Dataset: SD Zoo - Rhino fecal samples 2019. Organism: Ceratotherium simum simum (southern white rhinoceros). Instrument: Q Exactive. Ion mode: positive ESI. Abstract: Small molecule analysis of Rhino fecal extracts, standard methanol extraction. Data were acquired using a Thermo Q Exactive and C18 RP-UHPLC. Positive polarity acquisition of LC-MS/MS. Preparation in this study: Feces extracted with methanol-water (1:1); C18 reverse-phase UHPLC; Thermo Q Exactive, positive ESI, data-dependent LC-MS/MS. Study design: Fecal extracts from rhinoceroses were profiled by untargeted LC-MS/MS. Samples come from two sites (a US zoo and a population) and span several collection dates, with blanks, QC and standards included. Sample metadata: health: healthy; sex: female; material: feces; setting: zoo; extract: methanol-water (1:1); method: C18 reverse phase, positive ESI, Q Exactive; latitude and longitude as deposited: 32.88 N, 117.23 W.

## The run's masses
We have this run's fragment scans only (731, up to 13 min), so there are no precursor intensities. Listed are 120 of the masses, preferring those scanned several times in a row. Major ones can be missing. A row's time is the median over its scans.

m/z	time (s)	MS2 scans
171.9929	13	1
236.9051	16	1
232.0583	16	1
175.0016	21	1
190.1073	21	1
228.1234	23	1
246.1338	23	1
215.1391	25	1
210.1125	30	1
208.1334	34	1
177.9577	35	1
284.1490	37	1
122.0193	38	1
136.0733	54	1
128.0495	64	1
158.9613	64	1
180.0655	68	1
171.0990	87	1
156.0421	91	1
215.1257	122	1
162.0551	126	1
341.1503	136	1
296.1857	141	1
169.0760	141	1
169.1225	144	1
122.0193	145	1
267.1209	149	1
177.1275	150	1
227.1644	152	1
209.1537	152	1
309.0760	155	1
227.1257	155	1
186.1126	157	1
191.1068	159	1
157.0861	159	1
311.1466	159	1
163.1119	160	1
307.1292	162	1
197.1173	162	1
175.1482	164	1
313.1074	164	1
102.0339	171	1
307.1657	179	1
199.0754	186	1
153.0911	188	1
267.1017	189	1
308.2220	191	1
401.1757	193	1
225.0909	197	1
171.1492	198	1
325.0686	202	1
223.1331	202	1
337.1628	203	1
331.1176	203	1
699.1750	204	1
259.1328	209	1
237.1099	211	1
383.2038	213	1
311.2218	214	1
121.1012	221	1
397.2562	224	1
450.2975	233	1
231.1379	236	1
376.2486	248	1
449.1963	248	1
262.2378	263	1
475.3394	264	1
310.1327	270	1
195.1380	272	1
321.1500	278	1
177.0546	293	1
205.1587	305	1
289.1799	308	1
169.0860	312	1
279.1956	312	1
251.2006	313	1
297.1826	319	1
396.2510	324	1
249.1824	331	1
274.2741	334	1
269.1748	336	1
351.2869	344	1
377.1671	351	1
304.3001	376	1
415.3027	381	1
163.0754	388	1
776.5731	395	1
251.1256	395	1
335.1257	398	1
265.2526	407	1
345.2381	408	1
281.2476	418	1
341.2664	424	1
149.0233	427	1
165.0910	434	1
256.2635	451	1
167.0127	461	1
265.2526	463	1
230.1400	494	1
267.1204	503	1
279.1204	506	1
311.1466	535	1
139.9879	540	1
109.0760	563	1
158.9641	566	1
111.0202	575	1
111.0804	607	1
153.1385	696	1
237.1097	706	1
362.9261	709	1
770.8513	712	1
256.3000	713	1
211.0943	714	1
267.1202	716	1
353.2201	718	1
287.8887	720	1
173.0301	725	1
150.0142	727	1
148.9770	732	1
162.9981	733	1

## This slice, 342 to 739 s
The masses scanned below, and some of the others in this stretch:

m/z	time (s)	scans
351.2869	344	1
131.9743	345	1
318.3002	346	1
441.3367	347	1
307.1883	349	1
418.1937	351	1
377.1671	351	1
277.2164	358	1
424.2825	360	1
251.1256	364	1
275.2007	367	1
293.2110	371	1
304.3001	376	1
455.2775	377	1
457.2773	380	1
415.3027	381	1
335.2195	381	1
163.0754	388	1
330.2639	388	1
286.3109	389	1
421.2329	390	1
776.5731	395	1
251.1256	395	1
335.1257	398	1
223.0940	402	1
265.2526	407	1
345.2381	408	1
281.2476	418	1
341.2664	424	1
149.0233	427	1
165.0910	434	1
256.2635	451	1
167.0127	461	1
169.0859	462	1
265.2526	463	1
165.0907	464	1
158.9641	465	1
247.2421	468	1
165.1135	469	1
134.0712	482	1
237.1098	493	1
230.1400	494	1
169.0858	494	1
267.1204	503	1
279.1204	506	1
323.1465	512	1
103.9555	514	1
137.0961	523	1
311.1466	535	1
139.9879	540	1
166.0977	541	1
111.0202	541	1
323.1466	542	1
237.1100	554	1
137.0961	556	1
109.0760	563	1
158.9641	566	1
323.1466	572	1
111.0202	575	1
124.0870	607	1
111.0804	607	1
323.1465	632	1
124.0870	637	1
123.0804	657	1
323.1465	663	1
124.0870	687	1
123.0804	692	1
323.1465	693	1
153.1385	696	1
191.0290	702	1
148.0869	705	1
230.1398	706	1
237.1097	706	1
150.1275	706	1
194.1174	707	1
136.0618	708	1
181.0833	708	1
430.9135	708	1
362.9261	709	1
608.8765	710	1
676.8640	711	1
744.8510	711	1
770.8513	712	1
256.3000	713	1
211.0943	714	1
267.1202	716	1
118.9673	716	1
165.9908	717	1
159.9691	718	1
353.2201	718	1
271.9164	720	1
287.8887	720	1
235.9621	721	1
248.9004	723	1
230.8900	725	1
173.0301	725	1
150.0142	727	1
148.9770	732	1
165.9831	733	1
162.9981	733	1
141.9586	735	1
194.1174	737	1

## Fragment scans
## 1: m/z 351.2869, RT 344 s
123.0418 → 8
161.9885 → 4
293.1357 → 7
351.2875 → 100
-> Tentative composition C20H40NaO3+.

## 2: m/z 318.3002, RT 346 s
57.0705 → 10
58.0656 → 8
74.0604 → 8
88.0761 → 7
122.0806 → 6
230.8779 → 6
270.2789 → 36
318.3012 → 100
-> Tentatively N,N-bis(2-hydroxyethyl)tetradecan-1-amine oxide, CCCCCCCCCCCCCC[N+]([O-])(CCO)CCO or a related isomer (C18H39NO3, [M+H]+).
Annotated peaks: 318.3012 C18H40NO3+ (precursor); 270.2789 C17H36NO+ (loss of CH4O2); 122.0806 C4H12NO3+; 88.0761 C4H10NO+; 74.0604 C3H8NO+; 58.0656 C3H8N+; 57.0705 C4H9+

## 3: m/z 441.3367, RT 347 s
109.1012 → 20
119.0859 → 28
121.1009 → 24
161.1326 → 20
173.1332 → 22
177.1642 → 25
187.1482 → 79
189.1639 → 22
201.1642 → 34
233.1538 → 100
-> The ion is C29H45O3+.
Annotated peaks: 233.1538 C15H21O2+; 201.1642 C15H21+; 189.1639 C14H21+; 187.1482 C14H19+; 177.1642 C13H21+; 173.1332 C13H17+; 161.1326 C12H17+; 121.1009 C9H13+; 119.0859 C9H11+; 109.1012 C8H13+

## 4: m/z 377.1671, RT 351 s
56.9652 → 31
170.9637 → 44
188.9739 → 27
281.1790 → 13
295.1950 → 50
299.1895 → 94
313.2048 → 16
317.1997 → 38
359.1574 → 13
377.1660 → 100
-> Precursor loses H2O to 359.1574. Formula: undetermined. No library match.

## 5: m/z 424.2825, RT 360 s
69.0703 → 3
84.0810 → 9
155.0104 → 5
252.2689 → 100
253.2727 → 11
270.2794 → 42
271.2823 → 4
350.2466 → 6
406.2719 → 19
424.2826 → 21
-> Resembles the [M+H]+ spectrum of LPE O-16:1 (m/z 438.2979); the precursor differs by -CH2. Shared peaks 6, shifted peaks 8. Likely C20H42NO6P, observed as [M+H]+. Probably one CH2 fewer (demethylated form or lower homolog); the site is not known. The scaffold is a hypothesis.
Annotated peaks: 424.2826 C20H43NO6P+ (precursor); 406.2719 C20H41NO5P+ (loss of H2O); 350.2466 C17H37NO4P+ (loss of C3H6O2); 270.2794 C17H36NO+; 252.2689 C17H34N+; 155.0104 C3H8O5P+; 84.0810 C5H10N+; 69.0703 C5H9+

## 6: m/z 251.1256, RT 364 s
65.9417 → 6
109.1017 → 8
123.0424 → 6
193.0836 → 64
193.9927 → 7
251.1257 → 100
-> The ion is C12H20NaO4+.
Annotated peaks: 251.1257 C12H20NaO4+ (precursor); 193.0836 C9H14NaO3+ (loss of C3H6O); 123.0424 C5H8NaO2+; 109.1017 C8H13+

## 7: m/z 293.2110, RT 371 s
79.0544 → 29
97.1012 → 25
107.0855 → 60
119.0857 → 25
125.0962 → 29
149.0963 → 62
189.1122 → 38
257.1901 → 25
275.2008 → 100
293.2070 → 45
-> The ion is C18H29O3+. Class: Fatty Acyls.
Annotated peaks: 275.2008 C18H27O2+ (loss of H2O); 257.1901 C18H25O+ (loss of 2 H2O); 149.0963 C10H13O+; 125.0962 C8H13O+; 119.0857 C9H11+; 107.0855 C8H11+; 97.1012 C7H13+; 79.0544 C6H7+

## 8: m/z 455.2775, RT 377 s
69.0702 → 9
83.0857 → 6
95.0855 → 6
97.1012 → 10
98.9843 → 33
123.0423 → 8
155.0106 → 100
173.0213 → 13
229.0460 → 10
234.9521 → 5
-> The ion is C21H44O8P+.
Annotated peaks: 173.0213 C3H10O6P+; 155.0106 C3H8O5P+; 98.9843 H4O4P+; 97.1012 C7H13+; 95.0855 C7H11+; 83.0857 C6H11+; 69.0702 C5H9+

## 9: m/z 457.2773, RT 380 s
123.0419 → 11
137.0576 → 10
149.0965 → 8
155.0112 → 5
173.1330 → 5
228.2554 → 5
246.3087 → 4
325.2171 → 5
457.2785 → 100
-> [M+Na]+ of C22H42O8; best candidate, uncertain: Bis[2-(2-butoxyethoxy)ethyl] hexandioate, CCCCOCCOCCOC(=O)CCCCC(=O)OCCOCCOCCCC. Another ion of the same compound would help confirm this.
Annotated peaks: 457.2785 C22H42NaO8+ (precursor); 173.1330 C13H17+; 149.0965 C10H13O+; 137.0576 C6H10NaO2+; 123.0419 C5H8NaO2+

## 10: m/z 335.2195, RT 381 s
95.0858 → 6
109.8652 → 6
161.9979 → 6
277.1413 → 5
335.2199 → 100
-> Tentative composition C18H32NaO4+.

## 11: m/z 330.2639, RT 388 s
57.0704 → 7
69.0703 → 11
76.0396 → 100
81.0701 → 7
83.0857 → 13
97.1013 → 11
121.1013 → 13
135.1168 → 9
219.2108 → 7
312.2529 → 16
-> Neutral formula C18H35NO4 ([M+H]+); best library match 3-hydroxyhexadecanoyl glycine, SMILES CCCCCCCCCCCCCC(O)CC(=O)NCC(=O)O. Chain, branch and double-bond positions are not determined.
Annotated peaks: 312.2529 C18H34NO3+ (loss of H2O); 219.2108 C16H27+; 135.1168 C10H15+; 121.1013 C9H13+; 97.1013 C7H13+; 83.0857 C6H11+; 81.0701 C6H9+; 76.0396 C2H6NO2+; 69.0703 C5H9+; 57.0704 C4H9+

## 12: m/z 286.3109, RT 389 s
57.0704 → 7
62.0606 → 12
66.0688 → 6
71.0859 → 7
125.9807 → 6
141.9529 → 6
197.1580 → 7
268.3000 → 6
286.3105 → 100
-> C18H40NO+; most likely C18H39NO as [M+H]+. No structure assigned.
Annotated peaks: 286.3105 C18H40NO+ (precursor); 268.3000 C18H38N+ (loss of H2O); 71.0859 C5H11+; 62.0606 C2H8NO+; 57.0704 C4H9+

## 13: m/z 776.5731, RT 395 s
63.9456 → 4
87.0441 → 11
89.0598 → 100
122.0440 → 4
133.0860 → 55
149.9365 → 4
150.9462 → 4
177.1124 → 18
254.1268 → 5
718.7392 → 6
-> Tentative composition C38H82NO14+.
Candidates for C38H78O14 [M+NH4]+, with the chance of each: CCCCCCCCCCCCOCCOCCOCCOCCOCCOCCOCCOCCOCCOCCOCCOCCOCCO, p=0.42; none of these, p=0.58
Annotated peaks: 177.1124 C8H17O4+; 133.0860 C6H13O3+; 89.0598 C4H9O2+; 87.0441 C4H7O2+

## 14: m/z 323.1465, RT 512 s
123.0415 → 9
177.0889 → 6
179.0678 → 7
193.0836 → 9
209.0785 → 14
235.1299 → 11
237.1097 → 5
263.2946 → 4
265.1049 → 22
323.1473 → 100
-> C15H24NaO6+; most likely C15H24O6 as [M+Na]+. No structure assigned.
Annotated peaks: 323.1473 C15H24NaO6+ (precursor); 265.1049 C12H18NaO5+ (loss of C3H6O); 237.1097 C11H18NaO4+ (loss of C4H6O2); 235.1299 C12H20NaO3+ (loss of C3H4O3); 209.0785 C9H14NaO4+; 193.0836 C9H14NaO3+; 179.0678 C8H12NaO3+; 177.0889 C9H14NaO2+; 123.0415 C5H8NaO2+

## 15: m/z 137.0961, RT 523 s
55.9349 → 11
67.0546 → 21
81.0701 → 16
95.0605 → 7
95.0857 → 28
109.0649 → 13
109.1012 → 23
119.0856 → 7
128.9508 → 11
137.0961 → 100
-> The ion is C9H13O+.
Annotated peaks: 137.0961 C9H13O+ (precursor); 119.0856 C9H11+ (loss of H2O); 109.1012 C8H13+ (loss of CO); 109.0649 C7H9O+ (loss of C2H4); 95.0857 C7H11+ (loss of C2H2O); 81.0701 C6H9+ (loss of C3H4O); 67.0546 C5H7+ (loss of C4H6O)

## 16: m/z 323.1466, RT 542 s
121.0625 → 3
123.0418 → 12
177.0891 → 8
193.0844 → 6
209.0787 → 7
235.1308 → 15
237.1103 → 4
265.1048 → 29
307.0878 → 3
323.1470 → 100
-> C15H24NaO6+; most likely C15H24O6 as [M+Na]+. No structure assigned.
Annotated peaks: 323.1470 C15H24NaO6+ (precursor); 265.1048 C12H18NaO5+ (loss of C3H6O); 237.1103 C11H18NaO4+ (loss of C4H6O2); 235.1308 C12H20NaO3+ (loss of C3H4O3); 209.0787 C9H14NaO4+; 193.0844 C9H14NaO3+; 177.0891 C9H14NaO2+; 123.0418 C5H8NaO2+; 121.0625 C6H10NaO+

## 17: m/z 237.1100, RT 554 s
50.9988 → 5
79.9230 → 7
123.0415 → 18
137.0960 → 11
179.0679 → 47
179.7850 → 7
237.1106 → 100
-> The ion is C11H18NaO4+.
Annotated peaks: 237.1106 C11H18NaO4+ (precursor); 179.0679 C8H12NaO3+ (loss of C3H6O); 137.0960 C9H13O+; 123.0415 C5H8NaO2+

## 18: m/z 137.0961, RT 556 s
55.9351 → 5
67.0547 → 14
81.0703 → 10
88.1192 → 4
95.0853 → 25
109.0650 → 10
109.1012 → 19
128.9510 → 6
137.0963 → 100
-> The ion is C9H13O+.
Annotated peaks: 137.0963 C9H13O+ (precursor); 109.1012 C8H13+ (loss of CO); 109.0650 C7H9O+ (loss of C2H4); 95.0853 C7H11+ (loss of C2H2O); 81.0703 C6H9+ (loss of C3H4O); 67.0547 C5H7+ (loss of C4H6O)

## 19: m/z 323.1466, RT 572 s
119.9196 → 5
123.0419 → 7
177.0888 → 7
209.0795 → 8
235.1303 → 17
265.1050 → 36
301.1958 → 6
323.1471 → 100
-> C15H24NaO6+; most likely C15H24O6 as [M+Na]+. No structure assigned.
Annotated peaks: 323.1471 C15H24NaO6+ (precursor); 265.1050 C12H18NaO5+ (loss of C3H6O); 235.1303 C12H20NaO3+ (loss of C3H4O3); 209.0795 C9H14NaO4+; 177.0888 C9H14NaO2+; 123.0419 C5H8NaO2+

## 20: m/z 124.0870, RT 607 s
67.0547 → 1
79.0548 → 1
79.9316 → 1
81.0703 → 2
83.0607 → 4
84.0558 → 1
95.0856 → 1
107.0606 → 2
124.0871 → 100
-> The ion is C6H10N3+. Class: Diazines.
Annotated peaks: 124.0871 C6H10N3+ (precursor); 107.0606 C6H7N2+ (loss of NH3); 84.0558 C3H6N3+ (loss of C3H4); 83.0607 C4H7N2+ (loss of C2H3N); 67.0547 C5H7+ (loss of CH3N3)

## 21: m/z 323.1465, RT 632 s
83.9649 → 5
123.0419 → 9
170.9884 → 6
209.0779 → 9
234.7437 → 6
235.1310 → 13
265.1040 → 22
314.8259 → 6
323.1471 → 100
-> C15H24NaO6+; most likely C15H24O6 as [M+Na]+. No structure assigned.
Candidates for C15H24O6 [M+Na]+, with the chance of each: C=CCOC1C(C2COC(C)(C)O2)OC2OC(C)(C)OC21, p=0.06; C=CCC1(O)C(C2COC(C)(C)O2)OC2OC(C)(C)OC21, p=0.06; C=CC1(O)C2OC(C)(C)OC2OC1(C)C1COC(C)(C)O1, p=0.03; none of these, p=0.85
Annotated peaks: 323.1471 C15H24NaO6+ (precursor); 265.1040 C12H18NaO5+ (loss of C3H6O); 235.1310 C12H20NaO3+ (loss of C3H4O3); 209.0779 C9H14NaO4+; 123.0419 C5H8NaO2+

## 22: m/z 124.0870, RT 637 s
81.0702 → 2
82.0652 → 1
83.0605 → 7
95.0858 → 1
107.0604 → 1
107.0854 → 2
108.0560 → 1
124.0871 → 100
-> The ion is C6H10N3+.
Annotated peaks: 124.0871 C6H10N3+ (precursor); 108.0560 C5H6N3+ (loss of CH4); 107.0604 C6H7N2+ (loss of NH3); 83.0605 C4H7N2+ (loss of C2H3N); 82.0652 C5H8N+ (loss of CH2N2)

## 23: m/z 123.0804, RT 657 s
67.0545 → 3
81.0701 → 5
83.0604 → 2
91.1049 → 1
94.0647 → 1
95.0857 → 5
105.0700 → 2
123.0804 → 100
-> The ion is C8H11O+.
Annotated peaks: 123.0804 C8H11O+ (precursor); 105.0700 C8H9+ (loss of H2O); 95.0857 C7H11+ (loss of CO); 81.0701 C6H9+ (loss of C2H2O); 67.0545 C5H7+ (loss of C3H4O)

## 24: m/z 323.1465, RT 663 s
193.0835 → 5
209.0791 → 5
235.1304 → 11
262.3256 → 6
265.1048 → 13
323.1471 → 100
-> The ion is C15H24NaO6+.
Annotated peaks: 323.1471 C15H24NaO6+ (precursor); 265.1048 C12H18NaO5+ (loss of C3H6O); 235.1304 C12H20NaO3+ (loss of C3H4O3); 209.0791 C9H14NaO4+; 193.0835 C9H14NaO3+

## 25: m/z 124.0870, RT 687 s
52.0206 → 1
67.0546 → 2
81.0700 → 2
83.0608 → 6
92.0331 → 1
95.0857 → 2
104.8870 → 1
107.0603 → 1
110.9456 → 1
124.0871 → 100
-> The ion is C6H10N3+.
Annotated peaks: 124.0871 C6H10N3+ (precursor); 107.0603 C6H7N2+ (loss of NH3); 83.0608 C4H7N2+ (loss of C2H3N); 67.0546 C5H7+ (loss of CH3N3)

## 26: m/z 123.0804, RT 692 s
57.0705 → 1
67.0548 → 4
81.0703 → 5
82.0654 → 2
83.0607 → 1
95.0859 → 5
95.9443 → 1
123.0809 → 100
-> C8H11O+; most likely C8H10O as [M+H]+. No structure assigned.
Candidates for C8H10O [M+H]+, with the chance of each: 3,4-Xylenol, Cc1ccc(O)cc1C, p=0.08; 2,6-Xylenol, Cc1cccc(C)c1O, p=0.06; 4-Ethylphenol, CCc1ccc(O)cc1, p=0.05; 2,4-dimethylphenol, Cc1ccc(O)c(C)c1, p=0.04; 2,3-dimethylphenol, Cc1cccc(O)c1C, p=0.04; none of these, p=0.73
Annotated peaks: 123.0809 C8H11O+ (precursor); 95.0859 C7H11+ (loss of CO); 81.0703 C6H9+ (loss of C2H2O); 67.0548 C5H7+ (loss of C3H4O); 57.0705 C4H9+ (loss of C4H2O)

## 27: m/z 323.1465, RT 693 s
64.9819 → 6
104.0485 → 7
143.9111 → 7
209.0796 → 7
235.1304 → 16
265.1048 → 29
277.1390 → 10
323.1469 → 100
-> C15H24NaO6+; most likely C15H24O6 as [M+Na]+. No structure assigned.
Annotated peaks: 323.1469 C15H24NaO6+ (precursor); 265.1048 C12H18NaO5+ (loss of C3H6O); 235.1304 C12H20NaO3+ (loss of C3H4O3)

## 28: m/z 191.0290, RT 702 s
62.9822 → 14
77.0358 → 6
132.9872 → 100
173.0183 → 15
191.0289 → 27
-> Likely inorganic or metal-containing ion.

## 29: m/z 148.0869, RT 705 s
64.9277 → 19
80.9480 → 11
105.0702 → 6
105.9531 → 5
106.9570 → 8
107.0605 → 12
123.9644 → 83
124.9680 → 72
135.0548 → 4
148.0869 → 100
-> Tentative composition C8H10N3+. Much of the strong signal is not assigned to this ion.

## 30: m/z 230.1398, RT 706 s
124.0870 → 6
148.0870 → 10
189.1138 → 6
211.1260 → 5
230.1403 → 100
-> The ion is C12H16N5+. This scan alone may not settle the call.
Annotated peaks: 230.1403 C12H16N5+ (precursor); 189.1138 C10H13N4+ (loss of C2H3N); 148.0870 C8H10N3+ (loss of C4H6N2); 124.0870 C6H10N3+

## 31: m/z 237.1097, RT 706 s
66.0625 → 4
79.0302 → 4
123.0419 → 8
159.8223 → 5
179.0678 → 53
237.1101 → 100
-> The ion is C11H18NaO4+.
Annotated peaks: 237.1101 C11H18NaO4+ (precursor); 179.0678 C8H12NaO3+ (loss of C3H6O); 123.0419 C5H8NaO2+

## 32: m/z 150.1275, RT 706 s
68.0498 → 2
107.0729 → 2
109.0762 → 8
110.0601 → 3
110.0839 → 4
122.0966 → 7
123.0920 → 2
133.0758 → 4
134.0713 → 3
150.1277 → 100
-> The ion is C10H16N+.

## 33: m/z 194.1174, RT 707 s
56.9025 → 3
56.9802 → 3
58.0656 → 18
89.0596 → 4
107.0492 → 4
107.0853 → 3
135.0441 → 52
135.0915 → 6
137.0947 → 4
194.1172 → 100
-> [M]+ of C11H16NO2; best candidate, uncertain: (4-carboxyphenyl)methyl-trimethylazanium, C[N+](C)(C)Cc1ccc(C(=O)O)cc1.
Candidates for C11H16NO2 [M]+, with the chance of each: (4-carboxyphenyl)methyl-trimethylazanium, C[N+](C)(C)Cc1ccc(C(=O)O)cc1, p=0.56; (3-carboxyphenyl)methyl-trimethylazanium, C[N+](C)(C)Cc1cccc(C(=O)O)c1, p=0.06; none of these, p=0.38
Annotated peaks: 194.1172 C11H16NO2+ (precursor); 135.0441 C8H7O2+ (loss of C3H9N); 107.0853 C8H11+ (loss of C3H5NO2); 107.0492 C7H7O+ (loss of C4H9NO); 58.0656 C3H8N+

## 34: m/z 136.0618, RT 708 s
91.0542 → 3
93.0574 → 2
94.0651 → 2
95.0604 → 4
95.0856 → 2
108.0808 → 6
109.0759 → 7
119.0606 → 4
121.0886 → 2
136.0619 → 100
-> The ion is C5H6N5+.

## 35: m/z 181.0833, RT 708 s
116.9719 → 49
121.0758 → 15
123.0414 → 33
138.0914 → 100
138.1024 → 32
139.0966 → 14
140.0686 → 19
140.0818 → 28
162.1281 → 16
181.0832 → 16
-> Tentative composition C8H14NaO3+. May be an in-source fragment. Much of the strong signal is not assigned to this ion.

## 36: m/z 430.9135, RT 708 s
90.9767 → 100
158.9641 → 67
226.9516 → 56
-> Likely salt cluster ion.

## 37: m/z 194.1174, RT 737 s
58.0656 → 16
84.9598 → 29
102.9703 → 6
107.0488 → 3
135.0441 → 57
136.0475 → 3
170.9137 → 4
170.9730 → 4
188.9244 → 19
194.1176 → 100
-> The ion is C11H16NO2+.
Candidates for C11H16NO2 [M]+, with the chance of each: (4-carboxyphenyl)methyl-trimethylazanium, C[N+](C)(C)Cc1ccc(C(=O)O)cc1, p=0.32; (3-carboxyphenyl)methyl-trimethylazanium, C[N+](C)(C)Cc1cccc(C(=O)O)c1, p=0.05; none of these, p=0.63
Annotated peaks: 194.1176 C11H16NO2+ (precursor); 135.0441 C8H7O2+ (loss of C3H9N); 107.0488 C7H7O+ (loss of C4H9NO); 58.0656 C3H8N+

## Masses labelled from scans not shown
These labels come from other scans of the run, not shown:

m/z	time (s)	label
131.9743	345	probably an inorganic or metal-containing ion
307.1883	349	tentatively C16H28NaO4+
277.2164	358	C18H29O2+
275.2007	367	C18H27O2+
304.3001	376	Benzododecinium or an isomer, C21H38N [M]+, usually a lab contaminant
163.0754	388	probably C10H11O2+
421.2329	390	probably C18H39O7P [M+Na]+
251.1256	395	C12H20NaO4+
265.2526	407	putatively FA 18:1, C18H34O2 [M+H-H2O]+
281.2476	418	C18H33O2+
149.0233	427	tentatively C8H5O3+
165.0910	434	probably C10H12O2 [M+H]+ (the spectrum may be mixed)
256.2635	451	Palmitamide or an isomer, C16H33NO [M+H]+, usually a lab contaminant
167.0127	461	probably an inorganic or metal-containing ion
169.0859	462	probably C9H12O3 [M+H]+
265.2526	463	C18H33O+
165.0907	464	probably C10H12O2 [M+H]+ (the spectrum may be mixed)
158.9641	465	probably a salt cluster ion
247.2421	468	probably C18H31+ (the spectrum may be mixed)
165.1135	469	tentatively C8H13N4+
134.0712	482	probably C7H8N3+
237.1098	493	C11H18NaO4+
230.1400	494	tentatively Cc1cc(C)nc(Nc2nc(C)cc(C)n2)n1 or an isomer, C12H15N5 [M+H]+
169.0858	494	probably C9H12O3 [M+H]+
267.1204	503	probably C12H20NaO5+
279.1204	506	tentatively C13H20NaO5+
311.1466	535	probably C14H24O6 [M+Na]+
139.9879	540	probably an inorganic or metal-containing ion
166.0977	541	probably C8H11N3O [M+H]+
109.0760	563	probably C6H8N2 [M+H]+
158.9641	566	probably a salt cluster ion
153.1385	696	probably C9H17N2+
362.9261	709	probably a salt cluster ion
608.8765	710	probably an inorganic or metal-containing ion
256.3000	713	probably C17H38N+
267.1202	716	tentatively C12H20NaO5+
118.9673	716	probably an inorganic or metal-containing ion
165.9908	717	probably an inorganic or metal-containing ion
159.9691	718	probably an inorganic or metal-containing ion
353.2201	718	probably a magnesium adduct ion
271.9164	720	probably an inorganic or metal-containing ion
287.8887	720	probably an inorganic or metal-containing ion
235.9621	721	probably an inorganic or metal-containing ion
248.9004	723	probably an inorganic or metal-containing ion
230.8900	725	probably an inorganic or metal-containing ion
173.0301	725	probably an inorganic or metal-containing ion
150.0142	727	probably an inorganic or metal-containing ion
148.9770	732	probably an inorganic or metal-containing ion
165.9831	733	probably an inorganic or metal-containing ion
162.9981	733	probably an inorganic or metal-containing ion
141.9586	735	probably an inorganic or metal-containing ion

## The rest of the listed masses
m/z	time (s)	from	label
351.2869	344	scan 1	tentatively C20H40NaO3+
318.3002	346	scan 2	tentatively N,N-bis(2-hydroxyethyl)tetradecan-1-amine oxide or an isomer, C18H39NO3 [M+H]+, usually a lab contaminant
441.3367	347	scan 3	C29H45O3+
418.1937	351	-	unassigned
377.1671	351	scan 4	unassigned
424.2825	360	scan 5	probably C20H42NO6P [M+H]+
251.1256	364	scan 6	C12H20NaO4+
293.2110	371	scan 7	C18H29O3+
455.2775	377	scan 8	C21H44O8P+
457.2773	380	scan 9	tentatively Bis[2-(2-butoxyethoxy)ethyl] hexandioate, C22H42O8 [M+Na]+, usually a lab contaminant
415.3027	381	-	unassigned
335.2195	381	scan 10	tentatively C18H32NaO4+
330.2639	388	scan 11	putatively 3-hydroxyhexadecanoyl glycine or an isomer, C18H35NO4 [M+H]+
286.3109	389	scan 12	probably C18H39NO [M+H]+
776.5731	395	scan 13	tentatively C38H82NO14+
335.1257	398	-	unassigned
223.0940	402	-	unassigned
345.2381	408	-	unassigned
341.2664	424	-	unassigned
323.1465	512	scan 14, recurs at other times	probably C15H24O6 [M+Na]+ (perhaps background, or a peak's tail)
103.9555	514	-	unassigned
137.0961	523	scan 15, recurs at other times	C9H13O+ (perhaps background, or a peak's tail)
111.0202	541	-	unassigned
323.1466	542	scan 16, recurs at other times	probably C15H24O6 [M+Na]+ (perhaps background, or a peak's tail)
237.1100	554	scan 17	C11H18NaO4+
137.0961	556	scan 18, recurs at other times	C9H13O+ (perhaps background, or a peak's tail)
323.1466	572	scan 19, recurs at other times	probably C15H24O6 [M+Na]+ (perhaps background, or a peak's tail)
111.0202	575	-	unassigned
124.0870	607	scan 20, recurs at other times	C6H10N3+ (perhaps background, or a peak's tail)
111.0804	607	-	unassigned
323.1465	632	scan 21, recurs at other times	probably C15H24O6 [M+Na]+ (perhaps background, or a peak's tail)
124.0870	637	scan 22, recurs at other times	C6H10N3+ (perhaps background, or a peak's tail)
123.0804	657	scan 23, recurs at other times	C8H11O+ (perhaps background, or a peak's tail)
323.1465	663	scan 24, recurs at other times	C15H24NaO6+ (perhaps background, or a peak's tail)
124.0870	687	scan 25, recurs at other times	C6H10N3+ (perhaps background, or a peak's tail)
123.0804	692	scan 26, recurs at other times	probably C8H10O [M+H]+ (perhaps background, or a peak's tail)
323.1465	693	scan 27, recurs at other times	probably C15H24O6 [M+Na]+ (perhaps background, or a peak's tail)
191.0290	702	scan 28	probably an inorganic or metal-containing ion
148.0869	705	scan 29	tentatively C8H10N3+ (the spectrum may be mixed)
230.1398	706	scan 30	probably C12H16N5+
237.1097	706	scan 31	C11H18NaO4+
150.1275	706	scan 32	probably C10H16N+
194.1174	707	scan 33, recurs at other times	tentatively (4-carboxyphenyl)methyl-trimethylazanium, C11H16NO2 [M]+, usually a lab contaminant (perhaps background, or a peak's tail)
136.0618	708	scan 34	probably C5H6N5+
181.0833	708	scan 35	tentatively C8H14NaO3+ (the spectrum may be mixed)
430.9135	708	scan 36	probably a salt cluster ion
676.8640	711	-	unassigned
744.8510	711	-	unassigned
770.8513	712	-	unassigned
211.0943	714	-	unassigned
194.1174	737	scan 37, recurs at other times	C11H16NO2+ (perhaps background, or a peak's tail)